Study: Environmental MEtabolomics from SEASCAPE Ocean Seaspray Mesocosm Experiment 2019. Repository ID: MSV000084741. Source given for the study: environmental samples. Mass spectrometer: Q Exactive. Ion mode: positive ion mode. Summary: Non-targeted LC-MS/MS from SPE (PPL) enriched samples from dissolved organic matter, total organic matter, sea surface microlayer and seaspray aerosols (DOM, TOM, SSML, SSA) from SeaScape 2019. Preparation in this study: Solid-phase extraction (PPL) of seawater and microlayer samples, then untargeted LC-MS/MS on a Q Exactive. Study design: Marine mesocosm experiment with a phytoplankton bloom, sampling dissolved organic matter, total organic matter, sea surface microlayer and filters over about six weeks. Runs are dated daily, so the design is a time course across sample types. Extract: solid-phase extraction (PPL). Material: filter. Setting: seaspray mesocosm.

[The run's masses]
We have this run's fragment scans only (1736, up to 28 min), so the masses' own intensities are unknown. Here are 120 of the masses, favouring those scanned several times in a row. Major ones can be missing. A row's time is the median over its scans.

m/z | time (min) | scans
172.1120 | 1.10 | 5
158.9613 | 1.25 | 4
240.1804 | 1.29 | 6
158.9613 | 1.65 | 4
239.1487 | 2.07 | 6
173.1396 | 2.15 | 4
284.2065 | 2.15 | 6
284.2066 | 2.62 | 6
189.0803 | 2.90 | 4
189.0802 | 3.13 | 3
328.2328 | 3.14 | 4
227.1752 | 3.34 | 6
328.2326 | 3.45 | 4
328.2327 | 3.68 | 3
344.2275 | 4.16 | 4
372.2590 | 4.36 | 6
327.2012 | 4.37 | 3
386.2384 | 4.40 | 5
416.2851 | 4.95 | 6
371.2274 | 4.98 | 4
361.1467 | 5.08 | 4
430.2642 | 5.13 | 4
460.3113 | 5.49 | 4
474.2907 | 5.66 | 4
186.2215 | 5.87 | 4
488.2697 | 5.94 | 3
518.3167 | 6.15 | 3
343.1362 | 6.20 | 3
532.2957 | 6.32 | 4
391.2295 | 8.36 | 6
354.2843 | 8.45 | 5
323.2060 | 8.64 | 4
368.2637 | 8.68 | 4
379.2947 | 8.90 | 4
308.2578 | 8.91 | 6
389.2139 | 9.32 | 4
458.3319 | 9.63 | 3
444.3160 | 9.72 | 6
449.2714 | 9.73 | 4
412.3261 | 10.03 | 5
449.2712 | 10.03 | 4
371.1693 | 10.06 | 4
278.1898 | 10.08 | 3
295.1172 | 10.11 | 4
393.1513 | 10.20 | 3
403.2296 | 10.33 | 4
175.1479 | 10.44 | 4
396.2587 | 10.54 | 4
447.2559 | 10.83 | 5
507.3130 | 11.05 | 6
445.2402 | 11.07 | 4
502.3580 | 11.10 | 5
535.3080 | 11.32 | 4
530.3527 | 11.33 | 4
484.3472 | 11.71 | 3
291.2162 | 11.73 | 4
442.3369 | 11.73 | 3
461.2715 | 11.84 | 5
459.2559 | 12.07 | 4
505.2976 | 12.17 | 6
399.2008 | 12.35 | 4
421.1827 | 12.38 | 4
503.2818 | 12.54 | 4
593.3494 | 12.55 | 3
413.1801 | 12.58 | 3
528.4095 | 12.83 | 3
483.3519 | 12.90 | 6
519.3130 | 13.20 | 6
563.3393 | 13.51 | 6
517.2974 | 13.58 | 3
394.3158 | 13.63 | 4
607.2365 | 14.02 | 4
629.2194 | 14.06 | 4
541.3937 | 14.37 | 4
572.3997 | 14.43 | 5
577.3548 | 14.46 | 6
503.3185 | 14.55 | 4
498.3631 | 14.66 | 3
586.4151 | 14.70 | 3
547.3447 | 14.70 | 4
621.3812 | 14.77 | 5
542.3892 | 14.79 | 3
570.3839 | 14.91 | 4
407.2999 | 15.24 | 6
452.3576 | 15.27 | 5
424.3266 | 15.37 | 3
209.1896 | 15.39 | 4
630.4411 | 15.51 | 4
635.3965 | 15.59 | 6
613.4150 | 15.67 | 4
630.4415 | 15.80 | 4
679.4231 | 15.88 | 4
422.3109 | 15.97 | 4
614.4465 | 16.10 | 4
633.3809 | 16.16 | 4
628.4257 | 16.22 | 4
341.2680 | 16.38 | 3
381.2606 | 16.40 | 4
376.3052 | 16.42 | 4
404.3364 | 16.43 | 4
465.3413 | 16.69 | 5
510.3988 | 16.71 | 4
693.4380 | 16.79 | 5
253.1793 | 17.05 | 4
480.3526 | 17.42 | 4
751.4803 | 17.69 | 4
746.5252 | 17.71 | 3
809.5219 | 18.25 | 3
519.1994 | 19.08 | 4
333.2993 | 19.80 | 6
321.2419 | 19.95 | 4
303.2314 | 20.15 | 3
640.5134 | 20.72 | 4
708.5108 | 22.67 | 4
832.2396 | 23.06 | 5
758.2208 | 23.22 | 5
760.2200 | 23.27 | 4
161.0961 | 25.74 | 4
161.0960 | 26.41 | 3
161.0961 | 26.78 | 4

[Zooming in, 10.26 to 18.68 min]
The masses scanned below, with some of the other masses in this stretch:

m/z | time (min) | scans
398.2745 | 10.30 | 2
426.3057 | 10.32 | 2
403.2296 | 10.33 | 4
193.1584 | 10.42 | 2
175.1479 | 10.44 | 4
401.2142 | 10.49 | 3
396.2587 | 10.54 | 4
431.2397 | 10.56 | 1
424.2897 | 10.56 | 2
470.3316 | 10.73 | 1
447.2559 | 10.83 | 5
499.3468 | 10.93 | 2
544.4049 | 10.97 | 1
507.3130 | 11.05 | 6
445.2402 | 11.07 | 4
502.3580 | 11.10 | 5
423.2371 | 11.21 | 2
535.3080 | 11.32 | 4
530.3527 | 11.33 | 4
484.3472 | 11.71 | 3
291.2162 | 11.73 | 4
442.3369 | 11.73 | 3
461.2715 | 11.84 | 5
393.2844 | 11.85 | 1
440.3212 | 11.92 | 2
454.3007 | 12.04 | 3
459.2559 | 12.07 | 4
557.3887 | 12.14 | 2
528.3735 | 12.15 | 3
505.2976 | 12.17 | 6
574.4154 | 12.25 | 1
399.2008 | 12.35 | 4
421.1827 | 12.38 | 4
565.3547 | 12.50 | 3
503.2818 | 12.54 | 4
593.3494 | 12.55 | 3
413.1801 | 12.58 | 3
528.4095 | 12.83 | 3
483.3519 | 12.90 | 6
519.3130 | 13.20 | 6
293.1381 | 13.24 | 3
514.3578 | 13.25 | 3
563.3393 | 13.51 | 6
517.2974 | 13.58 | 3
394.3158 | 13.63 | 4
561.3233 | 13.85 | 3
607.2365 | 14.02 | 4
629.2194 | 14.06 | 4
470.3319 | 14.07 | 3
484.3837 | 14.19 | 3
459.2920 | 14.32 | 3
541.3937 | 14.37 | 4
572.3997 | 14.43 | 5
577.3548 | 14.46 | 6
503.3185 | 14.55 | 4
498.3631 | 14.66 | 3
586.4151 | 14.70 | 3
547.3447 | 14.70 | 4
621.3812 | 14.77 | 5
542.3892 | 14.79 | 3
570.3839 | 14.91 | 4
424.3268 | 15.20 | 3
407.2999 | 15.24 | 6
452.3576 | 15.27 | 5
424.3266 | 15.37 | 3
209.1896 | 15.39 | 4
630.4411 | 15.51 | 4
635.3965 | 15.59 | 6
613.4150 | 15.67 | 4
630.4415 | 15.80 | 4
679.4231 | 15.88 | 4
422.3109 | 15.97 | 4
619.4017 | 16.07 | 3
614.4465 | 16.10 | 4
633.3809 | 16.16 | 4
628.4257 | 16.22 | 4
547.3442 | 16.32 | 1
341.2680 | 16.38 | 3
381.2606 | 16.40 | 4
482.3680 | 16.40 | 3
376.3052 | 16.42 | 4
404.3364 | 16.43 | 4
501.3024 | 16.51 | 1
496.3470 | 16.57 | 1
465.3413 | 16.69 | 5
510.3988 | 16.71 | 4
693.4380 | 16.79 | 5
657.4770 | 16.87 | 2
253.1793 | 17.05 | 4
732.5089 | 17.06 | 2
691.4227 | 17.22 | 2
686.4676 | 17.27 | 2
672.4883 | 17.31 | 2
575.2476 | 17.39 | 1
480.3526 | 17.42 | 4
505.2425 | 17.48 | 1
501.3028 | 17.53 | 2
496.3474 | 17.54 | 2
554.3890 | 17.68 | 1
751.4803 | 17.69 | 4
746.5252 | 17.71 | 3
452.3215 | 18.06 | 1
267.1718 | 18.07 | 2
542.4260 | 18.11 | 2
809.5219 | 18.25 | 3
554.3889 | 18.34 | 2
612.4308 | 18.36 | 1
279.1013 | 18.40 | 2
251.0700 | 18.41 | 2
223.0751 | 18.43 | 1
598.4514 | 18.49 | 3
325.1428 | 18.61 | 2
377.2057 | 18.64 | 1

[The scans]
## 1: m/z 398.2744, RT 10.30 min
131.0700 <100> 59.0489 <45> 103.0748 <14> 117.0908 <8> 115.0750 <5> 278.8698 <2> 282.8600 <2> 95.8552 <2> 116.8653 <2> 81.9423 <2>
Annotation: C18H40NO8+; most likely C18H36O8 as [M+NH4]+. No structure assigned. Likely class: Organooxygen compounds.
Chance of each structure for C18H36O8 [M+NH4]+:
  CC(O)COC(C)COC(C)COC(C)COC(C)COC(C)C(=O)O (in silico) 0.20
  CC(O)COC(C)COC(C)COC(C)C(=O)OC(C)COC(C)CO 0.03
  other 0.77
Annotated peaks:
  131.0700 C6H11O3+
  117.0908 C6H13O2+
  115.0750 C6H11O2+
  103.0748 C5H11O2+
  59.0489 C3H7O+

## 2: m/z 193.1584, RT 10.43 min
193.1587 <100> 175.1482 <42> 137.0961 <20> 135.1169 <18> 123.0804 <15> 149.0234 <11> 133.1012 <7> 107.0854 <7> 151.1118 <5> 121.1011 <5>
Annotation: C13H21O+; most likely C13H20O as [M+H]+. No structure assigned.
Chance of each structure for C13H20O [M+H]+:
  beta-ionone, CC(=O)C=CC1=C(C)CCCC1(C)C 0.26
  other 0.74
Annotated peaks:
  193.1587 C13H21O+ (precursor)
  175.1482 C13H19+ (H2O lost)
  151.1118 C10H15O+ (C3H6 lost)
  137.0961 C9H13O+ (C4H8 lost)
  135.1169 C10H15+ (C3H6O lost)
  133.1012 C10H13+ (C3H8O lost)
  123.0804 C8H11O+ (C5H10 lost)
  121.1011 C9H13+ (C4H8O lost)
  107.0854 C8H11+ (C5H10O lost)

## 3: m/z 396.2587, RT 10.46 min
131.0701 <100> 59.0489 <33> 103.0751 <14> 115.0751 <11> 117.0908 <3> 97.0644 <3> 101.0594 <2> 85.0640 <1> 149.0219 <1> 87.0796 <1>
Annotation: C18H38NO8+; most likely C18H34O8 as [M+NH4]+. No structure assigned.
Annotated peaks:
  131.0701 C6H11O3+
  115.0751 C6H11O2+
  103.0751 C5H11O2+
  59.0489 C3H7O+

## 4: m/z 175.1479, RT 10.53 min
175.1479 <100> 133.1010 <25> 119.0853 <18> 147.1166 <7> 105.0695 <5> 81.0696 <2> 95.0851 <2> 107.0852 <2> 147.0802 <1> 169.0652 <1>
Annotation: Elutes with scan 2, and the two masses fit one molecule, C13H20O, as [M+H]+ there and [M+H-H2O]+ here. That would make the ion C13H19+.
Chance of each structure for C13H20O [M+H-H2O]+:
  2,5,5-trimethyl-1,3,6,7-tetrahydronaphthalen-2-ol, CC1(O)CC=C2C(=CCCC2(C)C)C1 0.12
  CC1=CC2=CC(O)CC(C)(C)C2CC1 (in silico) 0.03
  other 0.85
Annotated peaks:
  175.1479 C13H19+ (precursor)
  147.1166 C11H15+ (C2H4 lost)
  133.1010 C10H13+ (C3H6 lost)
  119.0853 C9H11+ (C4H8 lost)
  107.0852 C8H11+ (C5H8 lost)
  105.0695 C8H9+ (C5H10 lost)
  95.0851 C7H11+ (C6H8 lost)
  81.0696 C6H9+ (C7H10 lost)

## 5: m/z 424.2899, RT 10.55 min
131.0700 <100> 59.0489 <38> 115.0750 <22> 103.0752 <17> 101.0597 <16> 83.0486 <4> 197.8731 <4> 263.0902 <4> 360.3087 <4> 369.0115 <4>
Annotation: Best ion formula, uncertain: C20H42NO8+. This ion alone may not settle the call.
Annotated peaks:
  131.0700 C6H11O3+
  115.0750 C6H11O2+
  103.0752 C5H11O2+
  101.0597 C5H9O2+
  83.0486 C5H7O+
  59.0489 C3H7O+

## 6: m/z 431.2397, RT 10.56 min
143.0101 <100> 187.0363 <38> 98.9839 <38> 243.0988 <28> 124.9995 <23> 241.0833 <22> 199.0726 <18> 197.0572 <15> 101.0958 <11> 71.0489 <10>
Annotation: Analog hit: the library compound | CCCCOCCOP(=O)(OCCOCCCC)OCCOCCC(C)O | [M+H]+ | delta +15.9949 | +O. Formula C18H39O9P, [M+H]+. The link is tentative.
Annotated peaks:
  243.0988 C8H20O6P+
  241.0833 C8H18O6P+
  199.0726 C6H16O5P+
  197.0572 C6H14O5P+
  187.0363 C4H12O6P+
  143.0101 C2H8O5P+
  124.9995 C2H6O4P+
  101.0958 C6H13O+
  98.9839 H4O4P+
  71.0489 C4H7O+

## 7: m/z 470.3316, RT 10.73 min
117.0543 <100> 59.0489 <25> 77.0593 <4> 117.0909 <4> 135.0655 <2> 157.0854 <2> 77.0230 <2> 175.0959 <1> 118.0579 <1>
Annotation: C22H48NO9+; most likely C22H44O9 as [M+NH4]+. No structure assigned.
Annotated peaks:
  117.0543 C5H9O3+
  77.0593 C3H9O2+
  59.0489 C3H7O+

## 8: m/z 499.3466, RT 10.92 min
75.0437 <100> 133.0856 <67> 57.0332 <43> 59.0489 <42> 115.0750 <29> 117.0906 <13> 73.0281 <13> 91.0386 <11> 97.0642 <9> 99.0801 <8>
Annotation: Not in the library, but it fragments like PPG (8) (CC(O)COC(C)COC(C)COC(C)COC(C)COC(C)COC(C)COC(C)CO) offset by +15.9949 = +O. Likely C24H50O10, observed as [M+H]+. The link is tentative.
Annotated peaks:
  133.0856 C6H13O3+
  117.0906 C6H13O2+
  115.0750 C6H11O2+
  99.0801 C6H11O+
  75.0437 C3H7O2+
  73.0281 C3H5O2+
  59.0489 C3H7O+
  57.0332 C3H5O+

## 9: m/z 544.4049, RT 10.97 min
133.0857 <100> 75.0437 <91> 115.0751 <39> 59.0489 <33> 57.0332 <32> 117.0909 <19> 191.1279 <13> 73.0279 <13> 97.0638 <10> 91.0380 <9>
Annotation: C26H58NO10+; most likely C26H54O10 as [M+NH4]+. No structure assigned.
Annotated peaks:
  191.1279 C9H19O4+
  133.0857 C6H13O3+
  117.0909 C6H13O2+
  115.0751 C6H11O2+
  97.0638 C6H9O+
  91.0380 C3H7O3+
  75.0437 C3H7O2+
  73.0279 C3H5O2+
  59.0489 C3H7O+
  57.0332 C3H5O+

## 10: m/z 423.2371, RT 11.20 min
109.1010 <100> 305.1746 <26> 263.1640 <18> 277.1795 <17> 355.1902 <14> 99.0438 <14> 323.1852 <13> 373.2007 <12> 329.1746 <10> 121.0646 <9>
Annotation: Composition C23H35O7+; not identified further.
Annotated peaks:
  373.2007 C22H29O5+
  355.1902 C22H27O4+
  329.1746 C20H25O4+
  323.1852 C18H27O5+
  305.1746 C18H25O4+
  277.1795 C17H25O3+
  263.1640 C16H23O3+
  121.0646 C8H9O+
  109.1010 C8H13+
  99.0438 C5H7O2+

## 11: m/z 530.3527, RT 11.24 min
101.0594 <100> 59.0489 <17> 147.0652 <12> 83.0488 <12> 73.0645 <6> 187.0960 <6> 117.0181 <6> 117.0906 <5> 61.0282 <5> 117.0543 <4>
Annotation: C24H52NO11+; most likely C24H48O11 as [M+NH4]+. No structure assigned.
Annotated peaks:
  187.0960 C9H15O4+
  147.0652 C6H11O4+
  117.0906 C6H13O2+
  117.0543 C5H9O3+
  117.0181 C4H5O4+
  101.0594 C5H9O2+
  83.0488 C5H7O+
  73.0645 C4H9O+
  61.0282 C2H5O2+
  59.0489 C3H7O+

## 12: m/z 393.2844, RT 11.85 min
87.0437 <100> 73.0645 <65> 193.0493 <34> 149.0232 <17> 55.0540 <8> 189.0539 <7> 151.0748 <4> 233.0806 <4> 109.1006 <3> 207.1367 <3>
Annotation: Fragments with one fitting formula: 87.0437 C4H7O2+, 73.0645 C4H9O+, 55.0540 C4H7+.

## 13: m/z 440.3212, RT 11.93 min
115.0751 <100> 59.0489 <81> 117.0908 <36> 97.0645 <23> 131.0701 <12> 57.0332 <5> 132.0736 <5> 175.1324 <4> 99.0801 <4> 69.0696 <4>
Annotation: C21H46NO8+; most likely C21H42O8 as [M+NH4]+. No structure assigned. Likely class: Organooxygen compounds.
Chance of each structure for C21H42O8 [M+NH4]+:
  CC(O)COC(C)COC(C)COC(C)COC(C)COC(C)COCC1CO1 (in silico) 0.10
  CC(=O)COC(C)COC(C)COC(C)COC(C)COC(C)COC(C)CO (in silico) 0.03
  other 0.87
Annotated peaks:
  131.0701 C6H11O3+
  117.0908 C6H13O2+
  115.0751 C6H11O2+
  97.0645 C6H9O+
  59.0489 C3H7O+
  57.0332 C3H5O+

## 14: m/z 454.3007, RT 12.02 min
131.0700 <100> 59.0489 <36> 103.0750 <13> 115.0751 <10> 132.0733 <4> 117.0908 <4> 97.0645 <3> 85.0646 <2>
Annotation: Best ion formula, uncertain: C21H44NO9+.
Annotated peaks:
  131.0700 C6H11O3+
  115.0751 C6H11O2+
  103.0750 C5H11O2+
  59.0489 C3H7O+

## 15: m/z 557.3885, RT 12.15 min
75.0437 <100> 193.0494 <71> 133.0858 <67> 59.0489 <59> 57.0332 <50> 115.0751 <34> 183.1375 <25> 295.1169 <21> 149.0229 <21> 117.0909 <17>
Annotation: C27H57O11+; most likely C27H56O11 as [M+H]+. No structure assigned.
Annotated peaks:
  193.0494 C10H9O4+
  183.1375 C11H19O2+
  149.0229 C8H5O3+
  133.0858 C6H13O3+
  117.0909 C6H13O2+
  115.0751 C6H11O2+
  75.0437 C3H7O2+
  59.0489 C3H7O+
  57.0332 C3H5O+

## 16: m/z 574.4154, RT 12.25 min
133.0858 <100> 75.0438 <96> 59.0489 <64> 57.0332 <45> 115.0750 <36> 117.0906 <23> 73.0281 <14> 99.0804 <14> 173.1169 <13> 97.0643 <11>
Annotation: C27H60NO11+; most likely C27H56O11 as [M+NH4]+. No structure assigned.
Annotated peaks:
  173.1169 C9H17O3+
  133.0858 C6H13O3+
  117.0906 C6H13O2+
  115.0750 C6H11O2+
  99.0804 C6H11O+
  97.0643 C6H9O+
  75.0438 C3H7O2+
  73.0281 C3H5O2+
  59.0489 C3H7O+
  57.0332 C3H5O+

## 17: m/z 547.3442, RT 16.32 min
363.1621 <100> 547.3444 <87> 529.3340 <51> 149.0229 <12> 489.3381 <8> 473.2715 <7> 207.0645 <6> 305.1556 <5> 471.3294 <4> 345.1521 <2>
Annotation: Losses from the precursor: H2O to 529.3340. Tentative formulas, best first: C32H51O5S+, score 0.57. Assuming C32H51O5S+: peaks explained: 529.3340 C32H49O4S+, 489.3381 C30H49O3S+, 473.2715 C28H41O4S+, 363.1621 C20H27O4S+, 305.1556 C18H25O2S+, 207.0645 C11H11O4+, 149.0229 C8H5O3+.

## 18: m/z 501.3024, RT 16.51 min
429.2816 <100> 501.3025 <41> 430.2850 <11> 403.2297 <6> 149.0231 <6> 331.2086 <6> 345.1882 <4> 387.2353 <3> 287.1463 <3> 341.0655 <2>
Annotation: C24H46NaO9+; most likely C24H46O9 as [M+Na]+. No structure assigned. This ion alone may not settle the call.
Annotated peaks:
  501.3025 C24H46NaO9+ (precursor)
  429.2816 C21H42NaO7+ (C3H4O2 lost)
  403.2297 C18H36NaO8+ (C6H10O lost)
  345.1882 C15H30NaO7+
  331.2086 C15H32NaO6+
  149.0231 C8H5O3+

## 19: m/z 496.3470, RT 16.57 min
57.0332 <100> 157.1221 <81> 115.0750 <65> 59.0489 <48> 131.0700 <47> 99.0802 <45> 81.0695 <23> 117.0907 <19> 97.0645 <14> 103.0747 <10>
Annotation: Comes out with scan 18, and together they fit one molecule, C24H46O9, as [M+Na]+ there and [M+NH4]+ here. The ion is then C24H50NO9+.
Annotated peaks:
  157.1221 C9H17O2+
  131.0700 C6H11O3+
  117.0907 C6H13O2+
  115.0750 C6H11O2+
  103.0747 C5H11O2+
  99.0802 C6H11O+
  97.0645 C6H9O+
  81.0695 C6H9+
  59.0489 C3H7O+
  57.0332 C3H5O+

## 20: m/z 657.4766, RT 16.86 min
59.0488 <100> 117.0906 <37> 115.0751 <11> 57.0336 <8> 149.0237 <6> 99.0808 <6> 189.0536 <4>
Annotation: PPG (11), CC(O)COC(C)COC(C)COC(C)COC(C)COC(C)COC(C)COC(C)COC(C)COC(C)COC(C)CO; C33H68O12, [M+H]+. No standard was run. Likely class: Organooxygen compounds.
Chance of each structure for C33H68O12 [M+H]+:
  PPG (11), CC(O)COC(C)COC(C)COC(C)COC(C)COC(C)COC(C)COC(C)COC(C)COC(C)COC(C)CO 0.92
  other 0.08
Annotated peaks:
  149.0237 C8H5O3+
  117.0906 C6H13O2+
  115.0751 C6H11O2+
  99.0808 C6H11O+
  59.0488 C3H7O+
  57.0336 C3H5O+

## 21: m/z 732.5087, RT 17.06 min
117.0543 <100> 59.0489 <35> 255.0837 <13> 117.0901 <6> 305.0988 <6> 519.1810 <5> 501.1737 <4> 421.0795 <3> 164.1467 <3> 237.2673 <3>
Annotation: Fragments with one fitting formula: 117.0543 C5H9O3+, 59.0489 C3H7O+.

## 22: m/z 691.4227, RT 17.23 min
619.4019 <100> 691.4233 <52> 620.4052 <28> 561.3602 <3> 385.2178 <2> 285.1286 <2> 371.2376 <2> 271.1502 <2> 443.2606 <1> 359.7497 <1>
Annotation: C33H64NaO13+; most likely C33H64O13 as [M+Na]+. No structure assigned. This ion alone may not settle the call.

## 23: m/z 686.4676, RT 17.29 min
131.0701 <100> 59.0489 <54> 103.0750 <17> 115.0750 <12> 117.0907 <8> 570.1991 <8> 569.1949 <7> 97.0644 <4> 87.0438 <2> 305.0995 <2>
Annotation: Elutes with scan 22, and together they fit one molecule, C33H64O13, as [M+Na]+ there and [M+NH4]+ here. That would make the ion C33H68NO13+.
Annotated peaks:
  131.0701 C6H11O3+
  117.0907 C6H13O2+
  115.0750 C6H11O2+
  103.0750 C5H11O2+
  97.0644 C6H9O+
  59.0489 C3H7O+

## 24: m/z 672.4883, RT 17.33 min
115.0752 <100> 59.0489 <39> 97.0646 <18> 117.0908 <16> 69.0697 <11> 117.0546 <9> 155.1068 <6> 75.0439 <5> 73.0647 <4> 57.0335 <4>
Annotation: C33H70NO12+; most likely C33H66O12 as [M+NH4]+. No structure assigned. Likely class: Organooxygen compounds.
Chance of each structure:
  CC(O)COC(C)COC(C)COC(C)COC(C)COC(C)COC(C)COC(C)COC(C)COC(C)COCC1CO1 as [M+NH4]+ (in silico) 0.15
  CC(O)COC(C)COC(C)COCCN(CCOCC(C)OCC(C)OCC(C)O)CCOC(C)COC(C)COC(C)CO as [M+H]+ 0.13
  other 0.72
Annotated peaks:
  155.1068 C9H15O2+
  117.0908 C6H13O2+
  117.0546 C5H9O3+
  115.0752 C6H11O2+
  97.0646 C6H9O+
  75.0439 C3H7O2+
  73.0647 C4H9O+
  69.0697 C5H9+
  59.0489 C3H7O+

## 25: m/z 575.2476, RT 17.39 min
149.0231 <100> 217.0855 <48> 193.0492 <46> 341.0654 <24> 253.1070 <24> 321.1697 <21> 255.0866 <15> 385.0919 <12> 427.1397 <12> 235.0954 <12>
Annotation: C30H39O11+; most likely C30H38O11 as [M+H]+. No structure assigned.
Annotated peaks:
  385.0919 C20H17O8+
  341.0654 C18H13O7+
  321.1697 C18H25O5+
  255.0866 C12H15O6+
  253.1070 C13H17O5+
  235.0954 C13H15O4+
  217.0855 C13H13O3+
  193.0492 C10H9O4+
  149.0231 C8H5O3+

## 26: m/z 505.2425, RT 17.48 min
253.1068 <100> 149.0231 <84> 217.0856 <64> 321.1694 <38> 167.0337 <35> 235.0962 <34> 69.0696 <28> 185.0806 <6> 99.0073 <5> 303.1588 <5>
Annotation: Best ion formula, uncertain: C27H37O9+.
Annotated peaks:
  321.1694 C18H25O5+
  303.1588 C18H23O4+
  253.1068 C13H17O5+
  235.0962 C13H15O4+
  217.0856 C13H13O3+
  185.0806 C9H13O4+
  167.0337 C8H7O4+
  149.0231 C8H5O3+
  99.0073 C4H3O3+
  69.0696 C5H9+

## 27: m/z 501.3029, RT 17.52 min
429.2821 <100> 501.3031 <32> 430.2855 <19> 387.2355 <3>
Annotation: C24H46NaO9+; most likely C24H46O9 as [M+Na]+. No structure assigned. This ion alone may not settle the call.
Annotated peaks:
  501.3031 C24H46NaO9+ (precursor)
  429.2821 C21H42NaO7+ (C3H4O2 lost)

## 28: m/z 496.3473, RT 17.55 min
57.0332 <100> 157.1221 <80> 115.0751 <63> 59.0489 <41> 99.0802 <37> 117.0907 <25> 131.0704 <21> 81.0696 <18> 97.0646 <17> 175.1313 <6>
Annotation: Comes out with scan 27, and together they fit one molecule, C24H46O9, as [M+Na]+ there and [M+NH4]+ here. So this ion is probably C24H50NO9+.
Annotated peaks:
  157.1221 C9H17O2+
  131.0704 C6H11O3+
  117.0907 C6H13O2+
  115.0751 C6H11O2+
  99.0802 C6H11O+
  97.0646 C6H9O+
  81.0696 C6H9+
  59.0489 C3H7O+
  57.0332 C3H5O+

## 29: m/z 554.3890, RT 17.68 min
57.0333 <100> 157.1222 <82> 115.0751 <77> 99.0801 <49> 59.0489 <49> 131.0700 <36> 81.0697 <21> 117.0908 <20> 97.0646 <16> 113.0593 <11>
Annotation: C27H56NO10+; most likely C27H52O10 as [M+NH4]+. No structure assigned.
Annotated peaks:
  157.1222 C9H17O2+
  131.0700 C6H11O3+
  117.0908 C6H13O2+
  115.0751 C6H11O2+
  113.0593 C6H9O2+
  99.0801 C6H11O+
  97.0646 C6H9O+
  81.0697 C6H9+
  59.0489 C3H7O+
  57.0333 C3H5O+

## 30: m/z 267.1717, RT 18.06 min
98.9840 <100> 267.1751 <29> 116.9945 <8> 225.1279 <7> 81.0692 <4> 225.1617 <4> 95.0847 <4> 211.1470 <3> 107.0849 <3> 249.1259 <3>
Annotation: C12H28O4P+; most likely C12H27O4P as [M+H]+. No structure assigned. Likely class: Organic phosphoric acids and derivatives.
Chance of each structure for C12H27O4P [M+H]+:
  Tributyl phosphate, CCCCOP(=O)(OCCCC)OCCCC 0.11
  Triisobutyl phosphate, CC(C)COP(=O)(OCC(C)C)OCC(C)C 0.03
  other 0.86
Annotated peaks:
  98.9840 H4O4P+
  81.0692 C6H9+

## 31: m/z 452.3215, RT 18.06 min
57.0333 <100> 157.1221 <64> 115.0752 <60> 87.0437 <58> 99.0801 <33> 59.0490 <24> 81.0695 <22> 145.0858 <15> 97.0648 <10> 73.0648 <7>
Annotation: C22H46NO8+; most likely C22H42O8 as [M+NH4]+. No structure assigned.
Annotated peaks:
  157.1221 C9H17O2+
  145.0858 C7H13O3+
  115.0752 C6H11O2+
  99.0801 C6H11O+
  97.0648 C6H9O+
  87.0437 C4H7O2+
  81.0695 C6H9+
  73.0648 C4H9O+
  59.0490 C3H7O+
  57.0333 C3H5O+

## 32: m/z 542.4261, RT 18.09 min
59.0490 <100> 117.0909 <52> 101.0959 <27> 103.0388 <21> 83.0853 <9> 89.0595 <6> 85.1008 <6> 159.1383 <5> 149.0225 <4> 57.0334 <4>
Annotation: C27H60NO9+; most likely C27H56O9 as [M+NH4]+. No structure assigned. Likely class: Organooxygen compounds.
Chance of each structure for C27H56O9 [M+NH4]+:
  CCCOC(C)COC(C)COC(C)COC(C)COC(C)COC(C)COC(C)COC(C)CO 0.18
  CC(O)COC(C)COC(C)COC(C)COC(C)COC(C)COC(C)COC(C)COC(C)C (in silico) 0.05
  other 0.77
Annotated peaks:
  159.1383 C9H19O2+
  117.0909 C6H13O2+
  103.0388 C4H7O3+
  101.0959 C6H13O+
  89.0595 C4H9O2+
  85.1008 C6H13+
  83.0853 C6H11+
  59.0490 C3H7O+

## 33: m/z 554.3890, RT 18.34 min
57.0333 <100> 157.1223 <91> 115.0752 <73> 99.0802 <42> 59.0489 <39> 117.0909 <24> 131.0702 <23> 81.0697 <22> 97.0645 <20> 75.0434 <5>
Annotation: C27H56NO10+; most likely C27H52O10 as [M+NH4]+. No structure assigned.
Annotated peaks:
  157.1223 C9H17O2+
  131.0702 C6H11O3+
  117.0909 C6H13O2+
  115.0752 C6H11O2+
  99.0802 C6H11O+
  97.0645 C6H9O+
  81.0697 C6H9+
  75.0434 C3H7O2+
  59.0489 C3H7O+
  57.0333 C3H5O+

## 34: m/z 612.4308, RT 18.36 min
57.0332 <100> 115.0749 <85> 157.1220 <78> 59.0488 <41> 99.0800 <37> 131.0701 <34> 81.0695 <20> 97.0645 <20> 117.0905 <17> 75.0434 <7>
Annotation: Best ion formula, uncertain: C30H62NO11+.
Annotated peaks:
  157.1220 C9H17O2+
  131.0701 C6H11O3+
  117.0905 C6H13O2+
  115.0749 C6H11O2+
  99.0800 C6H11O+
  97.0645 C6H9O+
  81.0695 C6H9+
  75.0434 C3H7O2+
  59.0488 C3H7O+
  57.0332 C3H5O+

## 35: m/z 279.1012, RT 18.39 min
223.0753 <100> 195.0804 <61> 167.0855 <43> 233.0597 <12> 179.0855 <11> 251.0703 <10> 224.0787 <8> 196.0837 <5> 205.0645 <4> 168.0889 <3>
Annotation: Composition C18H15O3+; not identified further.
Annotated peaks:
  251.0703 C16H11O3+ (C2H4 lost)
  233.0597 C16H9O2+ (C2H6O lost)
  223.0753 C15H11O2+ (C3H4O lost)
  195.0804 C14H11O+ (C4H4O2 lost)
  179.0855 C14H11+
  167.0855 C13H11+

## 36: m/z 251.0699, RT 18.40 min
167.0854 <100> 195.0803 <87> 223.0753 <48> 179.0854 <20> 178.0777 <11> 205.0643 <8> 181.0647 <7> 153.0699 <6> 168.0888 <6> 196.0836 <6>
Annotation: Composition C16H11O3+; not identified further.
Annotated peaks:
  223.0753 C15H11O2+ (CO lost)
  205.0643 C15H9O+ (CH2O2 lost)
  195.0803 C14H11O+ (C2O2 lost)
  181.0647 C13H9O+ (C3H2O2 lost)
  179.0854 C14H11+ (C2O3 lost)
  178.0777 C14H10+•
  167.0854 C13H11+ (C3O3 lost)
  153.0699 C12H9+ (C4H2O3 lost)

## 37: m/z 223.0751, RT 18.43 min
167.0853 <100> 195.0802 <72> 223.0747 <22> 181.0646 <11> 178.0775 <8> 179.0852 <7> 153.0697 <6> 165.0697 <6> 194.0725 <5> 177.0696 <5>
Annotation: Composition C15H11O2+; not identified further.
Annotated peaks:
  223.0747 C15H11O2+ (precursor)
  195.0802 C14H11O+ (CO lost)
  181.0646 C13H9O+ (C2H2O lost)
  179.0852 C14H11+ (CO2 lost)
  177.0696 C14H9+ (CH2O2 lost)
  167.0853 C13H11+ (C2O2 lost)
  165.0697 C13H9+ (C2H2O2 lost)
  153.0697 C12H9+ (C3H2O2 lost)

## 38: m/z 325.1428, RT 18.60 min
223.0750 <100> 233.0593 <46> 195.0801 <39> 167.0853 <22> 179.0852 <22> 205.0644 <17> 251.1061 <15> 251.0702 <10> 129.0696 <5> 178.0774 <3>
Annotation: Composition C20H21O4+; not identified further.
Annotated peaks:
  251.1061 C17H15O2+ (C3H6O2 lost)
  251.0702 C16H11O3+ (C4H10O lost)
  223.0750 C15H11O2+
  205.0644 C15H9O+
  195.0801 C14H11O+
  179.0852 C14H11+
  167.0853 C13H11+
  129.0696 C10H9+

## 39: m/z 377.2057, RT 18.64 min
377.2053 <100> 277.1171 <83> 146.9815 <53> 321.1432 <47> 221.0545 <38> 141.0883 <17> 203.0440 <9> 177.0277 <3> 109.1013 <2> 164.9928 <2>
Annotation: C16H35NaO6P+; most likely C16H35O6P as [M+Na]+. No structure assigned. Likely class: Organic phosphoric acids and derivatives.
Chance of each structure for C16H35O6P [M+Na]+:
  CCCCOCCOP(=O)(OCCCC)OCCOCCCC (in silico) 0.22
  other 0.78
Annotated peaks:
  377.2053 C16H35NaO6P+ (precursor)
  321.1432 C12H27NaO6P+ (C4H8 lost)
  277.1171 C10H23NaO5P+
  221.0545 C6H15NaO5P+
  203.0440 C6H13NaO4P+
  146.9815 C2H5NaO4P+
  141.0883 C6H14NaO2+

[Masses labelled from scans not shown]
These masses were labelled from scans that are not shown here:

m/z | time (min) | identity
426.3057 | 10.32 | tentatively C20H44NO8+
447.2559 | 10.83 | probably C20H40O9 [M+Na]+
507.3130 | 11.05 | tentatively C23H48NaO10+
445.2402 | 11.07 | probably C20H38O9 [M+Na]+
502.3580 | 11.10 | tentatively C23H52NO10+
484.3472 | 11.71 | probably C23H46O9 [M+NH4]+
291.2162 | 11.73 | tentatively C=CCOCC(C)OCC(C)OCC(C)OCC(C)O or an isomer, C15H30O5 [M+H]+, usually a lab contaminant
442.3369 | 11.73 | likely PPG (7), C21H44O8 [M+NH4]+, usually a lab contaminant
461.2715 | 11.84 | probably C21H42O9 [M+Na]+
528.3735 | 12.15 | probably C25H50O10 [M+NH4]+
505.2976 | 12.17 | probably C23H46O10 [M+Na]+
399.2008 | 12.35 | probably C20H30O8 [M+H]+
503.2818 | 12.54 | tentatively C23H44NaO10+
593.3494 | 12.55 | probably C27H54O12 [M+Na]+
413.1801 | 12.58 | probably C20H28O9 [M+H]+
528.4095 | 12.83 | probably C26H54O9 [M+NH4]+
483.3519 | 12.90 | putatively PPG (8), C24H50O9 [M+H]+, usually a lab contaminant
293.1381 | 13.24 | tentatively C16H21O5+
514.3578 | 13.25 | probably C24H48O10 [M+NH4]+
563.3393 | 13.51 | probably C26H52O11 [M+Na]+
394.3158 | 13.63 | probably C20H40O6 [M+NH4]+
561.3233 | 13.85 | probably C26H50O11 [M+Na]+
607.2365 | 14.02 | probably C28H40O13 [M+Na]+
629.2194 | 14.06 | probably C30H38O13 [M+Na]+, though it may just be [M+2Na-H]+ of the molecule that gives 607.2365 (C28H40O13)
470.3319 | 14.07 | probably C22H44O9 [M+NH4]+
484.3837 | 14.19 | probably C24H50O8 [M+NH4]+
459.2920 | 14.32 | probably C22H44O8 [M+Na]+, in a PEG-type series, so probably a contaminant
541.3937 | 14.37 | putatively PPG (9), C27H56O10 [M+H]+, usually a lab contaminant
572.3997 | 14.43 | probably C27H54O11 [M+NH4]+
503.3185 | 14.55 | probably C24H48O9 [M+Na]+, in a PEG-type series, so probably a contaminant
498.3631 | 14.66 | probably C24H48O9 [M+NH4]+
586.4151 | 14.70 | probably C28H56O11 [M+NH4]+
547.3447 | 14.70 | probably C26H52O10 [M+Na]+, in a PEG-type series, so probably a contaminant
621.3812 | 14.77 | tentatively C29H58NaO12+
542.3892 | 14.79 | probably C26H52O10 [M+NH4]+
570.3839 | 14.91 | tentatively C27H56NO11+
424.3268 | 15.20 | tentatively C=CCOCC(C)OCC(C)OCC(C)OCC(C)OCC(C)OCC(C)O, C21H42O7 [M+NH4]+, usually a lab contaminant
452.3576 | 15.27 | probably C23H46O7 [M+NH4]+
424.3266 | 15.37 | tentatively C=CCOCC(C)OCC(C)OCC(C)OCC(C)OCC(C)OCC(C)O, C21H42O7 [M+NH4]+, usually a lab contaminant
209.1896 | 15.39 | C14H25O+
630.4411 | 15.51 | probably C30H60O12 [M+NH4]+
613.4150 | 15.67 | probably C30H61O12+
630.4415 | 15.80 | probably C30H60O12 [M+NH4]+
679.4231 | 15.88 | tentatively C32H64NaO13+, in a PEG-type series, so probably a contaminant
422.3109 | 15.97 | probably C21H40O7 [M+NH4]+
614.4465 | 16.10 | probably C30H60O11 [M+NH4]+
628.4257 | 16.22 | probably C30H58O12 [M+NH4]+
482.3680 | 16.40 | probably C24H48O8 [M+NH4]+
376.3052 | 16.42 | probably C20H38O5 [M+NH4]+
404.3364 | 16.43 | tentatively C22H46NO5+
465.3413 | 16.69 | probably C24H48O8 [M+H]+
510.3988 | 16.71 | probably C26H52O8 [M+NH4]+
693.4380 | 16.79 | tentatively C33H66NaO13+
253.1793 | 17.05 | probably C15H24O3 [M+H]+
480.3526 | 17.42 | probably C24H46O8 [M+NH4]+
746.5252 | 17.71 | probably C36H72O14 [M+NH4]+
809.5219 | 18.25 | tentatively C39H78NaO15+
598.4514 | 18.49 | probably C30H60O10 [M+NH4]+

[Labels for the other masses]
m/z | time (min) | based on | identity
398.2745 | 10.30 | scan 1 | probably C18H36O8 [M+NH4]+
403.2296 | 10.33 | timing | probably [M+Na]+ of the molecule that gives 398.2745 (C18H36O8)
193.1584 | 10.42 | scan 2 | probably C13H20O [M+H]+
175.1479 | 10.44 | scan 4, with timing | probably [M+H-H2O]+ of the molecule that gives 193.1584 (C13H20O)
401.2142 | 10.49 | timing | probably [M+Na]+ of the molecule that gives 396.2587 (C18H34O8)
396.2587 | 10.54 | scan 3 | probably C18H34O8 [M+NH4]+
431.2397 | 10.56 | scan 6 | probably C18H39O9P [M+H]+
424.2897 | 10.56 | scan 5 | tentatively C20H42NO8+
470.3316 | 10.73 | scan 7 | probably C22H44O9 [M+NH4]+
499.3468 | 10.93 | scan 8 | probably C24H50O10 [M+H]+
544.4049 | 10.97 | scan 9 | probably C26H54O10 [M+NH4]+
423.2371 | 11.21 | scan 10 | C23H35O7+
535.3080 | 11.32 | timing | probably [M+Na]+ of the molecule that gives 530.3527 (C24H48O11)
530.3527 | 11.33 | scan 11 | probably C24H48O11 [M+NH4]+
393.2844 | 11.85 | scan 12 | unlabelled
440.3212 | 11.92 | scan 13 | probably C21H42O8 [M+NH4]+
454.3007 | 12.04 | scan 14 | tentatively C21H44NO9+
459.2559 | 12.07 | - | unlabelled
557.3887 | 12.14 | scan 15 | probably C27H56O11 [M+H]+
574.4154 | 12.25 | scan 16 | probably C27H56O11 [M+NH4]+
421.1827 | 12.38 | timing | probably [M+Na]+ of the molecule that gives 399.2008 (C20H30O8)
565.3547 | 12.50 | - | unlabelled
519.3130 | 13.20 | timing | probably [M+Na]+ of the molecule that gives 514.3578 (C24H48O10)
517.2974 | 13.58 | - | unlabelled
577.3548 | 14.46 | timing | probably [M+Na]+ of the molecule that gives 572.3997 (C27H54O11)
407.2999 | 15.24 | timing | probably [M+H]+ of the molecule that gives 424.3268 (tentatively C=CCOCC(C)OCC(C)OCC(C)OCC(C)OCC(C)OCC(C)O), usually a lab contaminant
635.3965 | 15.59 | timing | probably [M+Na]+ of the molecule that gives 630.4411 (C30H60O12)
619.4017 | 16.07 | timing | probably [M+Na]+ of the molecule that gives 614.4465 (C30H60O11)
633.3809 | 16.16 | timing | probably [M+Na]+ of the molecule that gives 628.4257 (C30H58O12)
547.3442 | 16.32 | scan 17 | unlabelled
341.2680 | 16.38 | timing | probably [M+H-H2O]+ of the molecule that gives 376.3052 (C20H38O5)
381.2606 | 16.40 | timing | probably [M+Na]+ of the molecule that gives 376.3052 (C20H38O5)
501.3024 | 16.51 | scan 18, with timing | probably [M+Na]+ of the molecule that gives 496.3470 (C24H46O9)
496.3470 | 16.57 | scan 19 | probably C24H46O9 [M+NH4]+
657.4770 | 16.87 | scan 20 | PPG (11), C33H68O12 [M+H]+, usually a lab contaminant
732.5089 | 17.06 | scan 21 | unlabelled
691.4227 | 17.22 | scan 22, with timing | probably [M+Na]+ of the molecule that gives 686.4676 (C33H64O13)
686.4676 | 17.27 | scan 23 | probably C33H64O13 [M+NH4]+
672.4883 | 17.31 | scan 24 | probably C33H66O12 [M+NH4]+
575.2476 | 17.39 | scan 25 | probably C30H38O11 [M+H]+
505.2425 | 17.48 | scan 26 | tentatively C27H37O9+
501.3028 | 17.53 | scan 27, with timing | probably [M+Na]+ of the molecule that gives 496.3474 (C24H46O9)
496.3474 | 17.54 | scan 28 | probably C24H46O9 [M+NH4]+
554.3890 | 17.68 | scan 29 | probably C27H52O10 [M+NH4]+
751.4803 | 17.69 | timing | probably [M+Na]+ of the molecule that gives 746.5252 (C36H72O14)
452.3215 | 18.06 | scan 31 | probably C22H42O8 [M+NH4]+
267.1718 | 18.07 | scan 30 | probably C12H27O4P [M+H]+
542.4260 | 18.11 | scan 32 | probably C27H56O9 [M+NH4]+
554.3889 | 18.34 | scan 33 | probably C27H52O10 [M+NH4]+
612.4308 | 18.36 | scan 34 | tentatively C30H62NO11+
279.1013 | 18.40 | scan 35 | C18H15O3+
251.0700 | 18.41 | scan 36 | C16H11O3+
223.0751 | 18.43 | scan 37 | C15H11O2+
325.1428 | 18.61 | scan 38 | C20H21O4+
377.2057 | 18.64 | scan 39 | probably C16H35O6P [M+Na]+

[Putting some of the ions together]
- At 10.30 min, 2 masses probably come from one molecule, C18H36O8: 398.2745 [M+NH4]+ and 403.2296 [M+Na]+.
- At 10.42 min, 2 masses probably come from one molecule, C13H20O: 193.1584 [M+H]+ and 175.1479 [M+H-H2O]+.
- At 10.54 min, 2 masses probably come from one molecule, C18H34O8: 396.2587 [M+NH4]+ and 401.2142 [M+Na]+.
- At 11.33 min, 2 masses probably come from one molecule, C24H48O11: 530.3527 [M+NH4]+ and 535.3080 [M+Na]+.
- At 12.35 min, 2 masses probably come from one molecule, C20H30O8: 399.2008 [M+H]+ and 421.1827 [M+Na]+.
- At 13.25 min, 2 masses probably come from one molecule, C24H48O10: 514.3578 [M+NH4]+ and 519.3130 [M+Na]+.
- At 14.43 min, 2 masses probably come from one molecule, C27H54O11: 572.3997 [M+NH4]+ and 577.3548 [M+Na]+.
- At 15.20 min, 2 masses probably come from one molecule, tentatively C=CCOCC(C)OCC(C)OCC(C)OCC(C)OCC(C)OCC(C)O (C21H42O7), usually a lab contaminant: 424.3268 [M+NH4]+ and 407.2999 [M+H]+.
- At 15.51 min, 2 masses probably come from one molecule, C30H60O12: 630.4411 [M+NH4]+ and 635.3965 [M+Na]+.
- At 16.10 min, 2 masses probably come from one molecule, C30H60O11: 614.4465 [M+NH4]+ and 619.4017 [M+Na]+.
- At 16.22 min, 2 masses probably come from one molecule, C30H58O12: 628.4257 [M+NH4]+ and 633.3809 [M+Na]+.
- At 16.42 min, 3 masses probably come from one molecule, C20H38O5: 376.3052 [M+NH4]+, 381.2606 [M+Na]+ and 341.2680 [M+H-H2O]+.
- At 16.57 min, 2 masses probably come from one molecule, C24H46O9: 496.3470 [M+NH4]+ and 501.3024 [M+Na]+.
- At 17.27 min, 2 masses probably come from one molecule, C33H64O13: 686.4676 [M+NH4]+ and 691.4227 [M+Na]+.
- At 17.54 min, 2 masses probably come from one molecule, C24H46O9: 496.3474 [M+NH4]+ and 501.3028 [M+Na]+.
- At 17.71 min, 2 masses probably come from one molecule, C36H72O14: 746.5252 [M+NH4]+ and 751.4803 [M+Na]+.